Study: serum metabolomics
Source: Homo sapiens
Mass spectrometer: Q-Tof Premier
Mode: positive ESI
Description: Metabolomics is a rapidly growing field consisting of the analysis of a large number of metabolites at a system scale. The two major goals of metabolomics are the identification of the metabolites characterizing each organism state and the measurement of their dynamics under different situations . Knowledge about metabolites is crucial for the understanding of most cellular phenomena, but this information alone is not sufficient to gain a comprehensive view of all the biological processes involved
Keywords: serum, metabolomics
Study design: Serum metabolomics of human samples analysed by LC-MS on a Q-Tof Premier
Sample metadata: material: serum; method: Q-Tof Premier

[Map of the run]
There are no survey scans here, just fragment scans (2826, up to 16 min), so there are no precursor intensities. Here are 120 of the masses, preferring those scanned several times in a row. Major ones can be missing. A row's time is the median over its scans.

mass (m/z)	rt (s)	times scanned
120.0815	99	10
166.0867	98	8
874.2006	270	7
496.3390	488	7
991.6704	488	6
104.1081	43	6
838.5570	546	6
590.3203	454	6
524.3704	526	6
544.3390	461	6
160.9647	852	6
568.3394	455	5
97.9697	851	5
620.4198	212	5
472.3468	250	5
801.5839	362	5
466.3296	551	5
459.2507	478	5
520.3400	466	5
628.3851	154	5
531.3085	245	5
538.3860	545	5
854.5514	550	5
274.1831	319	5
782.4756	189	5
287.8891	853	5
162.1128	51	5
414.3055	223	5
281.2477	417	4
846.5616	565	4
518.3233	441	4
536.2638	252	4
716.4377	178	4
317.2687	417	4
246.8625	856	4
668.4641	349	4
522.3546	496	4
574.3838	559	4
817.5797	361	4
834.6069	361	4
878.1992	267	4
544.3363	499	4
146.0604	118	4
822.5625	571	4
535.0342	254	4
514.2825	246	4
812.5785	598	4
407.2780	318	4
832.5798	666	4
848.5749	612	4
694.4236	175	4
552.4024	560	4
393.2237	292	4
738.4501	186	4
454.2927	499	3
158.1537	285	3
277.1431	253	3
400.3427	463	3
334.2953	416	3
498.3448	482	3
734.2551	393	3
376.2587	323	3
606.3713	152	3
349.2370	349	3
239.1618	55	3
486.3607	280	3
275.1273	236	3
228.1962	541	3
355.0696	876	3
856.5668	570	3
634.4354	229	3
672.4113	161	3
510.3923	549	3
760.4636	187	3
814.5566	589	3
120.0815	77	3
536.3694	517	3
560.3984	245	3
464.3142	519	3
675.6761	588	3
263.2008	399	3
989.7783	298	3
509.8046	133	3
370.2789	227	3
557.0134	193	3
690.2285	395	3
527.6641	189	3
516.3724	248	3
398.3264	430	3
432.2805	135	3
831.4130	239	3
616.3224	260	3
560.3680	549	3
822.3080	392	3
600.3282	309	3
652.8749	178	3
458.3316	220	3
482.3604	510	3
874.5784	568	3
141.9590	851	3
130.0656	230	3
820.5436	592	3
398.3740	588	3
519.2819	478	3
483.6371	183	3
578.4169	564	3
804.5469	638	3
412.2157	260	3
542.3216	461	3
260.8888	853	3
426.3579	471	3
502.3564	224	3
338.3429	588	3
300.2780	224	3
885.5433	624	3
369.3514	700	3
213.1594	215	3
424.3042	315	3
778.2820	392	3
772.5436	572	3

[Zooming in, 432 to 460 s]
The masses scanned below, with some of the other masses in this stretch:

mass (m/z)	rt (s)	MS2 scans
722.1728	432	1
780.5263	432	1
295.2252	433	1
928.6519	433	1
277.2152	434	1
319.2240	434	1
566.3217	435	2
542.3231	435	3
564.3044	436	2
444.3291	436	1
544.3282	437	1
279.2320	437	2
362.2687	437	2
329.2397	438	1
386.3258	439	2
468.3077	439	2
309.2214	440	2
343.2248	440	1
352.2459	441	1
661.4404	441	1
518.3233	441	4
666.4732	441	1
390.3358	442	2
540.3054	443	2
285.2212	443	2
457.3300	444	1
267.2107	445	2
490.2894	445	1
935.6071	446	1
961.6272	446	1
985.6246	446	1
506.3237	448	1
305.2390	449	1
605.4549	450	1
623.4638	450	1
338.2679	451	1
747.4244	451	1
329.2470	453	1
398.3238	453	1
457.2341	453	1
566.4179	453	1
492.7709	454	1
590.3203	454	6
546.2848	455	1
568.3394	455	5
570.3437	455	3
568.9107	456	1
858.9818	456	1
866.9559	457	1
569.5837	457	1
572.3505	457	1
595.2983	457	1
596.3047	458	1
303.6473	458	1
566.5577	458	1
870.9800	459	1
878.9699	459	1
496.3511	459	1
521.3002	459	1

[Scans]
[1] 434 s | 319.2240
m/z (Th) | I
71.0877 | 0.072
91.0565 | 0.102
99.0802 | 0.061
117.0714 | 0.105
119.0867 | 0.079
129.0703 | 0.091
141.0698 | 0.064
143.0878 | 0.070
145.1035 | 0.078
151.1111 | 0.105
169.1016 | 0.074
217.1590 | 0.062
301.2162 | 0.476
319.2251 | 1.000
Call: Best ion formula, uncertain: C20H31O3+. Confidence 0.84.
Peak assignments:
  319.2251 C20H31O3+ precursor
  301.2162 C20H29O2+ loss of H2O
  217.1590 C15H21O+ loss of C5H10O2
  169.1016 C13H13+
  151.1111 C10H15O+ loss of C10H16O2
  141.0698 C11H9+
  129.0703 C10H9+ loss of C10H22O3
  119.0867 C9H11+
  117.0714 C9H9+
  99.0802 C6H11O+

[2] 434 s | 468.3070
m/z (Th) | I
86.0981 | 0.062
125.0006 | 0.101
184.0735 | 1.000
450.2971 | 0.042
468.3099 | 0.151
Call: The ion is C22H47NO7P+. Confidence 1.00. Class: Glycerophospholipids.
Peak assignments:
  468.3099 C22H47NO7P+ precursor
  450.2971 C22H45NO6P+ loss of H2O
  184.0735 C5H15NO4P+
  125.0006 C2H6O4P+
  86.0981 C5H12N+

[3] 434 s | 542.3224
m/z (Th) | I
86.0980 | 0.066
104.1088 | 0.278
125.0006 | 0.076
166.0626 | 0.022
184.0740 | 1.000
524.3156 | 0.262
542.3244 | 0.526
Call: LPC 20:5, C28H48NO7P, [M+H]+; lysophosphatidylcholine by its class-specific fragments.
Peak assignments:
  542.3244 C28H49NO7P+ precursor
  524.3156 C28H47NO6P+ loss of H2O
  184.0740 C5H15NO4P+
  125.0006 C2H6O4P+
  104.1088 C5H14NO+
  86.0980 C5H12N+

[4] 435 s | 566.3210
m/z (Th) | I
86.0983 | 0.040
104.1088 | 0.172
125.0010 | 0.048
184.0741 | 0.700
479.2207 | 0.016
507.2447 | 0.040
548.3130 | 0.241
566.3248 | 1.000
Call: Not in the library, but it fragments like LPC 22:6 offset by -2.0157 = -H2. Likely C30H48NO7P, observed as [M+H]+. Probably two fewer hydrogens (one more ring or double bond); the site is not known.
Peak assignments:
  566.3248 C30H49NO7P+ precursor
  548.3130 C30H47NO6P+ loss of H2O
  184.0741 C5H15NO4P+
  125.0010 C2H6O4P+
  104.1088 C5H14NO+

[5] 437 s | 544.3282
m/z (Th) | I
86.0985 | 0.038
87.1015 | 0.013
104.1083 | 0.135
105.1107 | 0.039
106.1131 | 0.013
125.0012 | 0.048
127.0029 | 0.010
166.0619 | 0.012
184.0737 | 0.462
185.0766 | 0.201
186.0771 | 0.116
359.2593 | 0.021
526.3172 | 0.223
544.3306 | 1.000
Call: Tentatively the lipid LPC 20:5 (C28H48NO7P, [M+H]+). The selected precursor is its M+2 isotope peak. Confidence 0.69.

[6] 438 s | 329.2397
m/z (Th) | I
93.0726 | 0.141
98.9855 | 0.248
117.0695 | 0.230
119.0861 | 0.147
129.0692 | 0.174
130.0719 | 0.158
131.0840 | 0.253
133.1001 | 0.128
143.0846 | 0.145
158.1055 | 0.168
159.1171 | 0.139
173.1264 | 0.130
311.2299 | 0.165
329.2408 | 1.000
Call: Precursor loses H2O to 311.2299. Small ions: 119.0861 C9H11+. Formula: undetermined. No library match.

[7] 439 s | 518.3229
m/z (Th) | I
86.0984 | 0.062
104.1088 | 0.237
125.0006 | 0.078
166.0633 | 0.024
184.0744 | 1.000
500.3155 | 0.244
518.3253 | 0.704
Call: [M+H]+ of LPC 18:3, C26H48NO7P (rule-based lipid annotation).
Peak assignments:
  518.3253 C26H49NO7P+ precursor
  500.3155 C26H47NO6P+ loss of H2O
  184.0744 C5H15NO4P+
  125.0006 C2H6O4P+
  104.1088 C5H14NO+

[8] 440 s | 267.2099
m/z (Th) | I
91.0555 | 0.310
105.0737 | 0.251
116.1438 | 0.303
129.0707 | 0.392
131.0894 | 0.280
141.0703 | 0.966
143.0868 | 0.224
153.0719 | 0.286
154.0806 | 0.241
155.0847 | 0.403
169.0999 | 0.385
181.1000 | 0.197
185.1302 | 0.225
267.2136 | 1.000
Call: The ion is C20H27+.

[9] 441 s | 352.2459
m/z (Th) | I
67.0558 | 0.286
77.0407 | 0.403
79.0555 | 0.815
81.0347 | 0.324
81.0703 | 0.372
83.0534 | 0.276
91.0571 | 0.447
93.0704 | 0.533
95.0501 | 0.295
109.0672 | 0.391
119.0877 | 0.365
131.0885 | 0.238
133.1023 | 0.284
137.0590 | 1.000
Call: The ion is C20H34NO4+. Confidence 0.99.
Peak assignments:
  137.0590 C8H9O2+
  133.1023 C10H13+
  95.0501 C6H7O+
  93.0704 C7H9+
  81.0703 C6H9+
  81.0347 C5H5O+
  79.0555 C6H7+
  67.0558 C5H7+

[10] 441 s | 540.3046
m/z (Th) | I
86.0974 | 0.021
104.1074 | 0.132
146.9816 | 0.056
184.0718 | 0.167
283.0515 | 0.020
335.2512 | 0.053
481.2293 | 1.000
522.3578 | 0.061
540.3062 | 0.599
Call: Elutes with scan 7, and the two masses fit one molecule, C26H48NO7P, as [M+H]+ there and [M+Na]+ here. The ion is then C26H48NNaO7P+.

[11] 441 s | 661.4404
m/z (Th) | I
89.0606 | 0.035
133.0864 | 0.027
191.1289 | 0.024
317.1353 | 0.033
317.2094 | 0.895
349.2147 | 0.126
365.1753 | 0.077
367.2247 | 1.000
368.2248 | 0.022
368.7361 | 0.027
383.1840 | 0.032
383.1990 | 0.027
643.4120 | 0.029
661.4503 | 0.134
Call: Ranked ion formulas (unconfirmed): C37H61N2O8+, score 0.09. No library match.

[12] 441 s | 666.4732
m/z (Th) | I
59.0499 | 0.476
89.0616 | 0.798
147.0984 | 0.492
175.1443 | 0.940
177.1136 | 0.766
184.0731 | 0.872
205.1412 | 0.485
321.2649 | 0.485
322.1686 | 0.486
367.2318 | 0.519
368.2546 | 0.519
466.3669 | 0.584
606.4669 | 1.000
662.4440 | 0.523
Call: Small ions: 59.0499 C3H7O+. Formula: undetermined. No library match.

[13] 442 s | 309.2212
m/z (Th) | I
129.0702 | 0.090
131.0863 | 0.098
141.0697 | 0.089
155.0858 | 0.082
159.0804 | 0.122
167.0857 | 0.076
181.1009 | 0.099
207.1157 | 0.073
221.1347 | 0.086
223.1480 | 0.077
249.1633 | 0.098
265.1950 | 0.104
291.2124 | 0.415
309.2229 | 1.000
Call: Best ion formula, uncertain: C22H29O+. Confidence 0.80.
Peak assignments:
  309.2229 C22H29O+ precursor
  291.2124 C22H27+ loss of H2O
  265.1950 C20H25+ loss of C2H4O
  249.1633 C19H21+ loss of C3H8O
  223.1480 C17H19+ loss of C5H10O
  221.1347 C17H17+ loss of C5H12O
  181.1009 C14H13+ loss of C8H16O
  167.0857 C13H11+ loss of C9H18O
  159.0804 C11H11O+ loss of C11H18
  155.0858 C12H11+ loss of C10H18O
  141.0697 C11H9+ loss of C11H20O
  131.0863 C10H11+ loss of C12H18O
  129.0702 C10H9+ loss of C12H20O

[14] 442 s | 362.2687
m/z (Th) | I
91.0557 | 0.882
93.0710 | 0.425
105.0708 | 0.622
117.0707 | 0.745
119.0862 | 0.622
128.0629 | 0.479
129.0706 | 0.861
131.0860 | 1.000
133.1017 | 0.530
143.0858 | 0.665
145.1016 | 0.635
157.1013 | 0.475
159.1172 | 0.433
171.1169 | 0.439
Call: The ion is C22H36NO3+. Confidence 0.99.
Peak assignments:
  171.1169 C13H15+ loss of C9H21NO3
  159.1172 C12H15+
  157.1013 C12H13+
  145.1016 C11H13+
  143.0858 C11H11+
  133.1017 C10H13+
  131.0860 C10H11+
  129.0706 C10H9+
  119.0862 C9H11+
  117.0707 C9H9+
  105.0708 C8H9+
  93.0710 C7H9+
  91.0557 C7H7+

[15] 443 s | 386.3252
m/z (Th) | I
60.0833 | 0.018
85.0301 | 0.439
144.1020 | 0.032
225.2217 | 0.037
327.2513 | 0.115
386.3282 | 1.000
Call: acylcarnitine; CAR 15:0; C22H43NO4; [M+H]+.
Peak assignments:
  386.3282 C22H44NO4+ precursor
  225.2217 C15H29O+ loss of C7H15NO3
  144.1020 C7H14NO2+
  85.0301 C4H5O2+

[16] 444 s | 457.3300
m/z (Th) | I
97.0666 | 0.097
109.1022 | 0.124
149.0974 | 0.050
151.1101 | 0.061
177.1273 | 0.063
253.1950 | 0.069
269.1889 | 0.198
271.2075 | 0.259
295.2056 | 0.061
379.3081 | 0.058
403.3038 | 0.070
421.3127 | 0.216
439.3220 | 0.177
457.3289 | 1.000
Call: Likely formula C29H44O4 ([M+H]+, ion C29H45O4+). Confidence 0.82.
Peak assignments:
  457.3289 C29H45O4+ precursor
  439.3220 C29H43O3+ loss of H2O
  421.3127 C29H41O2+ loss of 2 H2O
  403.3038 C29H39O+ loss of 3 H2O
  295.2056 C21H27O+ loss of C8H18O3
  271.2075 C19H27O+ loss of C10H18O3
  269.1889 C19H25O+ loss of C10H20O3
  253.1950 C19H25+
  177.1273 C12H17O+
  149.0974 C10H13O+
  109.1022 C8H13+
  97.0666 C6H9O+

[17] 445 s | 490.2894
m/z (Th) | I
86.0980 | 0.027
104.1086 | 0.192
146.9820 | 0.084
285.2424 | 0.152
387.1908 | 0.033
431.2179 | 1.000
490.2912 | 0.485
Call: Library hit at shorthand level: LPC 14:0 | C22H46NO7P | [M+Na]+. Class: lysophosphatidylcholine.
Peak assignments:
  490.2912 C22H46NNaO7P+ precursor
  431.2179 C19H37NaO7P+ loss of C3H9N
  387.1908 C17H33NaO6P+ loss of C5H13NO
  285.2424 C17H33O3+
  146.9820 C2H5NaO4P+
  104.1086 C5H14NO+
  86.0980 C5H12N+

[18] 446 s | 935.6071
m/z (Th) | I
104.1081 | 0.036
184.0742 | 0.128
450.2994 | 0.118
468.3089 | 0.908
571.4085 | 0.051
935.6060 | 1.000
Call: Elutes with scan 17, and together they fit one molecule, C22H46NO7P, as [M+Na]+ there and [2M+H]+ here. So this ion is probably C44H93N2O14P2+.
Peak assignments:
  935.6060 C44H93N2O14P2+ precursor
  184.0742 C5H15NO4P+

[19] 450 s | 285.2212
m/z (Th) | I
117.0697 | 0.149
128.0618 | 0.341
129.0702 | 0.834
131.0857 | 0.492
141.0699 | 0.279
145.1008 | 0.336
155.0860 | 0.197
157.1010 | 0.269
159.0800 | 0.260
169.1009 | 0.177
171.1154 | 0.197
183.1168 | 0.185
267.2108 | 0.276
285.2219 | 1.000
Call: The ion is C20H29O+. Confidence 1.00.
Peak assignments:
  285.2219 C20H29O+ precursor
  267.2108 C20H27+ loss of H2O
  183.1168 C14H15+ loss of C6H14O
  169.1009 C13H13+ loss of C7H16O
  159.0800 C11H11O+ loss of C9H18
  157.1010 C12H13+ loss of C8H16O
  155.0860 C12H11+ loss of C8H18O
  145.1008 C11H13+ loss of C9H16O
  141.0699 C11H9+ loss of C9H20O
  131.0857 C10H11+ loss of C10H18O
  129.0702 C10H9+ loss of C10H20O
  117.0697 C9H9+ loss of C11H20O

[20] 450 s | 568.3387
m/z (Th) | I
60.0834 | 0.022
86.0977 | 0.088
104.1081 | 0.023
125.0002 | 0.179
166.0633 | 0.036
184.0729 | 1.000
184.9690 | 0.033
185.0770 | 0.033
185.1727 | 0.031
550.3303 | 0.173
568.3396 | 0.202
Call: [M+H]+ of LPC 22:6, C30H50NO7P (rule-based lipid annotation).
Peak assignments:
  568.3396 C30H51NO7P+ precursor
  550.3303 C30H49NO6P+ loss of H2O
  184.0729 C5H15NO4P+
  125.0002 C2H6O4P+
  86.0977 C5H12N+

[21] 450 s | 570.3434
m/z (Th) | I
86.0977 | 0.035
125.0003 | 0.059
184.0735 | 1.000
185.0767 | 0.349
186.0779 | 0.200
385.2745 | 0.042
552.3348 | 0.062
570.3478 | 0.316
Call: Tentatively the lipid LPC 22:6 (C30H50NO7P, [M+H]+). The selected precursor is its M+2 isotope peak. Confidence 0.64.

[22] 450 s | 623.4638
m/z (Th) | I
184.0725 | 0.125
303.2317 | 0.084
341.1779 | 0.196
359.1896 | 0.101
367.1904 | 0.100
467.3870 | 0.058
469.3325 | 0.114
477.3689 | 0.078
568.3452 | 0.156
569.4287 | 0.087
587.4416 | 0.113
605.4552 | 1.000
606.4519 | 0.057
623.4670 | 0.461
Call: Precursor loses H2O to 605.4552. Ranked ion formulas (unconfirmed): C35H63N2O7+, score 0.74; C38H64NaO5+, score 0.23. The first would be C35H62N2O7 as [M+H]+. If C35H63N2O7+: fragment formulas: 605.4552 C35H61N2O6+, 587.4416 C35H59N2O5+, 477.3689 C28H49N2O4+, 469.3325 C25H45N2O6+, 367.1904 C18H27N2O6+, 341.1779 C21H25O4+. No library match.

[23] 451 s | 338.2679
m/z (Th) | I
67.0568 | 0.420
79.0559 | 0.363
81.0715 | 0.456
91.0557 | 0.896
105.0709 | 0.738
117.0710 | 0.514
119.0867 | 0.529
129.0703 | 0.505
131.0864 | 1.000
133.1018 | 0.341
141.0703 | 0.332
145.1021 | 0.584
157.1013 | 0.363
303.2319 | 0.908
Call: The ion is C20H36NO3+. Confidence 0.94.
Peak assignments:
  303.2319 C20H31O2+ loss of H2O + NH3
  157.1013 C12H13+
  145.1021 C11H13+
  141.0703 C11H9+
  133.1018 C10H13+
  131.0864 C10H11+
  129.0703 C10H9+
  119.0867 C9H11+
  117.0710 C9H9+
  105.0709 C8H9+
  91.0557 C7H7+
  81.0715 C6H9+
  79.0559 C6H7+

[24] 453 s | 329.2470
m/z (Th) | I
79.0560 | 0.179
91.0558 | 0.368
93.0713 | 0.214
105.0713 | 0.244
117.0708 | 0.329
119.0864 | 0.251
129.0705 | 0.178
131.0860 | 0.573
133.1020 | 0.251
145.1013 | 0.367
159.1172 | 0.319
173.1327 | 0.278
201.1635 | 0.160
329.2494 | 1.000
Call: The ion is C22H33O2+. Confidence 1.00.
Peak assignments:
  329.2494 C22H33O2+ precursor
  201.1635 C15H21+ loss of C7H12O2
  173.1327 C13H17+ loss of C9H16O2
  159.1172 C12H15+ loss of C10H18O2
  145.1013 C11H13+ loss of C11H20O2
  133.1020 C10H13+ loss of C12H20O2
  131.0860 C10H11+ loss of C12H22O2
  129.0705 C10H9+
  119.0864 C9H11+
  117.0708 C9H9+
  105.0713 C8H9+
  93.0713 C7H9+
  91.0558 C7H7+
  79.0560 C6H7+

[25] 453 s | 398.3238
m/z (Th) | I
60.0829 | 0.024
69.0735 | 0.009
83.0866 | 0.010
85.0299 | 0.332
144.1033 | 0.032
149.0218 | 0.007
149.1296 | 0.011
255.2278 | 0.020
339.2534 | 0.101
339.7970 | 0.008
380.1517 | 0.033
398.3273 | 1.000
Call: CAR 16:1, C23H43NO4, [M+H]+; acylcarnitine by its class-specific fragments.
Peak assignments:
  398.3273 C23H44NO4+ precursor
  339.2534 C20H35O4+ loss of C3H9N
  144.1033 C7H14NO2+
  85.0299 C4H5O2+

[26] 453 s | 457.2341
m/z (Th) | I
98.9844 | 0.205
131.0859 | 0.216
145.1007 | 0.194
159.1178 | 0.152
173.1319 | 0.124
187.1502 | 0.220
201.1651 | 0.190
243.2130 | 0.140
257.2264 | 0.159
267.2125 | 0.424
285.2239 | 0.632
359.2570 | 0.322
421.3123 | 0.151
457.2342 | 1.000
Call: Best ion formula, uncertain: C23H38O7P+. Confidence 0.51.
Peak assignments:
  457.2342 C23H38O7P+ precursor
  359.2570 C23H35O3+ loss of H3PO4
  285.2239 C20H29O+ loss of C3H9O6P
  267.2125 C20H27+
  257.2264 C19H29+
  243.2130 C18H27+
  201.1651 C15H21+
  187.1502 C14H19+
  173.1319 C13H17+
  159.1178 C12H15+
  145.1007 C11H13+
  131.0859 C10H11+
  98.9844 H4O4P+

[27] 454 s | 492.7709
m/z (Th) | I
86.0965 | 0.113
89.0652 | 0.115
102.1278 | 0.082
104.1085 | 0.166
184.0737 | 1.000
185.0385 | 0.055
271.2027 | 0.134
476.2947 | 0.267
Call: Small ions: 104.1085 C5H14NO+, 102.1278 C6H16N+, 86.0965 C5H12N+. Commonly read as 104.1085 (choline), though other structures fit. Formula: undetermined. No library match.

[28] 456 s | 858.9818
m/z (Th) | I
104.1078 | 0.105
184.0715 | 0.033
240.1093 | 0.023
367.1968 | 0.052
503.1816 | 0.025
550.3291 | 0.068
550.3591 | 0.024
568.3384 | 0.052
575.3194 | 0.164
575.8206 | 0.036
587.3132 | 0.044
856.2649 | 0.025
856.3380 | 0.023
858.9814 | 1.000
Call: Small ions: 104.1078 C5H14NO+. Commonly read as 104.1078 (choline), though other structures fit. Formula: undetermined. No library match.

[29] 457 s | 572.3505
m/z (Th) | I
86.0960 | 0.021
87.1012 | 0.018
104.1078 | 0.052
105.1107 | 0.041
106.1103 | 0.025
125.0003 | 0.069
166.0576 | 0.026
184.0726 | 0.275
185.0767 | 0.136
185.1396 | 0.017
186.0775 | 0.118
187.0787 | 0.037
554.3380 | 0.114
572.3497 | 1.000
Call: Small ions: 104.1078 C5H14NO+, 86.0960 C5H12N+. Commonly read as 104.1078 (choline), though other structures fit. Formula: undetermined. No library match.

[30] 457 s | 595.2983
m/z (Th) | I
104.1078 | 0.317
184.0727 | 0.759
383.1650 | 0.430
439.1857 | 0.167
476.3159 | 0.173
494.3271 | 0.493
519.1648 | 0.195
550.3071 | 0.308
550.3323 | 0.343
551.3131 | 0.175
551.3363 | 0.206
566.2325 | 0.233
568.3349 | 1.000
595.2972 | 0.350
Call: Precursor loses CO2 to 551.3131. Small ions: 104.1078 C5H14NO+. Commonly read as 104.1078 (choline), though other structures fit. Formula: undetermined. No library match.

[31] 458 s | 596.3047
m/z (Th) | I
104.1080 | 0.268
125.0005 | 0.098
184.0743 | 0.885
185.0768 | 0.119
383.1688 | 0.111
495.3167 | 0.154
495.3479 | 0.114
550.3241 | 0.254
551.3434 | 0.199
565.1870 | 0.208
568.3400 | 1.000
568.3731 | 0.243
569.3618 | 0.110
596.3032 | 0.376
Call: Small ions: 104.1080 C5H14NO+. Commonly read as 104.1080 (choline), though other structures fit. Formula: undetermined. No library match.

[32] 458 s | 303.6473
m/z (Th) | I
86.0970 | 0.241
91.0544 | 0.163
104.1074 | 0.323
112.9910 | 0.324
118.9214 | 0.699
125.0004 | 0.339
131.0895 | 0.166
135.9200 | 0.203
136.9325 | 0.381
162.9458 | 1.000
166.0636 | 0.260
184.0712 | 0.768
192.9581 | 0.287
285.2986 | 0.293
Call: Small ions: 91.0544 C7H7+, 86.0970 C5H12N+. Commonly read as 91.0544 (benzyl or tropylium), though other structures fit. Formula: undetermined. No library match.

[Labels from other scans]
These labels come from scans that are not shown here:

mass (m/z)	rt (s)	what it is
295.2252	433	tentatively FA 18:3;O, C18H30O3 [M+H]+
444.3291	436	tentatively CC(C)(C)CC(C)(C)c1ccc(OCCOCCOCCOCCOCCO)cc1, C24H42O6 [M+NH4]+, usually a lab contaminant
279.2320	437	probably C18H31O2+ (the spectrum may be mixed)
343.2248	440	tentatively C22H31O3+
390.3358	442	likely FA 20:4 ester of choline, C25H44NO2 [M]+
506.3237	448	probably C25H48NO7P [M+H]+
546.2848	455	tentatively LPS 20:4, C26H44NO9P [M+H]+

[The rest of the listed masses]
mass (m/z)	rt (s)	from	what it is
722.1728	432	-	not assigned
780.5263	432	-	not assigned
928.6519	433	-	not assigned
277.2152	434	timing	probably [M+H-H2O]+ of the molecule that gives 295.2252 (tentatively FA 18:3;O)
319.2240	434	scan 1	tentatively C20H31O3+
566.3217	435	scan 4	probably C30H48NO7P [M+H]+
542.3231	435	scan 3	LPC 20:5, C28H48NO7P [M+H]+
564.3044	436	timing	probably [M+Na]+ of the molecule that gives 542.3231 (LPC 20:5)
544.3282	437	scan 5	perhaps an isotope peak of C28H49NO7P+
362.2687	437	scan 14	C22H36NO3+
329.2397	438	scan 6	not assigned
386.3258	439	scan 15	CAR 15:0, C22H43NO4 [M+H]+
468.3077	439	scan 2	C22H47NO7P+
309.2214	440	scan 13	tentatively C22H29O+
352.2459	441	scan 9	C20H34NO4+
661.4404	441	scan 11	not assigned
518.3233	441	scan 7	LPC 18:3, C26H48NO7P [M+H]+
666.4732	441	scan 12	not assigned
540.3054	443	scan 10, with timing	probably [M+Na]+ of the molecule that gives 518.3233 (LPC 18:3)
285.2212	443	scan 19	C20H29O+
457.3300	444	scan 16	probably C29H44O4 [M+H]+
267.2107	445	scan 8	probably C20H27+
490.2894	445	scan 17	putatively LPC 14:0, C22H46NO7P [M+Na]+
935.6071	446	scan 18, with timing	probably [2M+H]+ of the molecule that gives 490.2894 (putatively LPC 14:0)
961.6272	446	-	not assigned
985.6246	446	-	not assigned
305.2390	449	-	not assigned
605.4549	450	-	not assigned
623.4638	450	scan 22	not assigned
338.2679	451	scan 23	C20H36NO3+
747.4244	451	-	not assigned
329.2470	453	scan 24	C22H33O2+
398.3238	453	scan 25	CAR 16:1, C23H43NO4 [M+H]+
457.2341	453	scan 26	tentatively C23H38O7P+
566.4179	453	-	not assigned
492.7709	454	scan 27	not assigned
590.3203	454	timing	probably [M+Na]+ of the molecule that gives 568.3394 (LPC 22:6)
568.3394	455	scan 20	LPC 22:6, C30H50NO7P [M+H]+
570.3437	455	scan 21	perhaps an isotope peak of C30H51NO7P+
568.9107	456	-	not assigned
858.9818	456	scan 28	not assigned
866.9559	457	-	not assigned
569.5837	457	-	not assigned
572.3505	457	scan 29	not assigned
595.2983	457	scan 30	not assigned
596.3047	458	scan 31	not assigned
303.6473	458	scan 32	not assigned
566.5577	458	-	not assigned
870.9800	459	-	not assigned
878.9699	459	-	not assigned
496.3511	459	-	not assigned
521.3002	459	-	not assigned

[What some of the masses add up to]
- At 433 s, 2 masses probably come from one molecule, tentatively FA 18:3;O (C18H30O3): 295.2252 [M+H]+ and 277.2152 [M+H-H2O]+.
- At 435 s, 2 masses probably come from one molecule, LPC 20:5 (C28H48NO7P): 542.3231 [M+H]+ and 564.3044 [M+Na]+.
- At 441 s, 2 masses probably come from one molecule, LPC 18:3 (C26H48NO7P): 518.3233 [M+H]+ and 540.3054 [M+Na]+.
- At 445 s, 2 masses probably come from one molecule, putatively LPC 14:0 (C22H46NO7P): 490.2894 [M+Na]+ and 935.6071 [2M+H]+.
- At 455 s, 2 masses probably come from one molecule, LPC 22:6 (C30H50NO7P): 568.3394 [M+H]+ and 590.3203 [M+Na]+.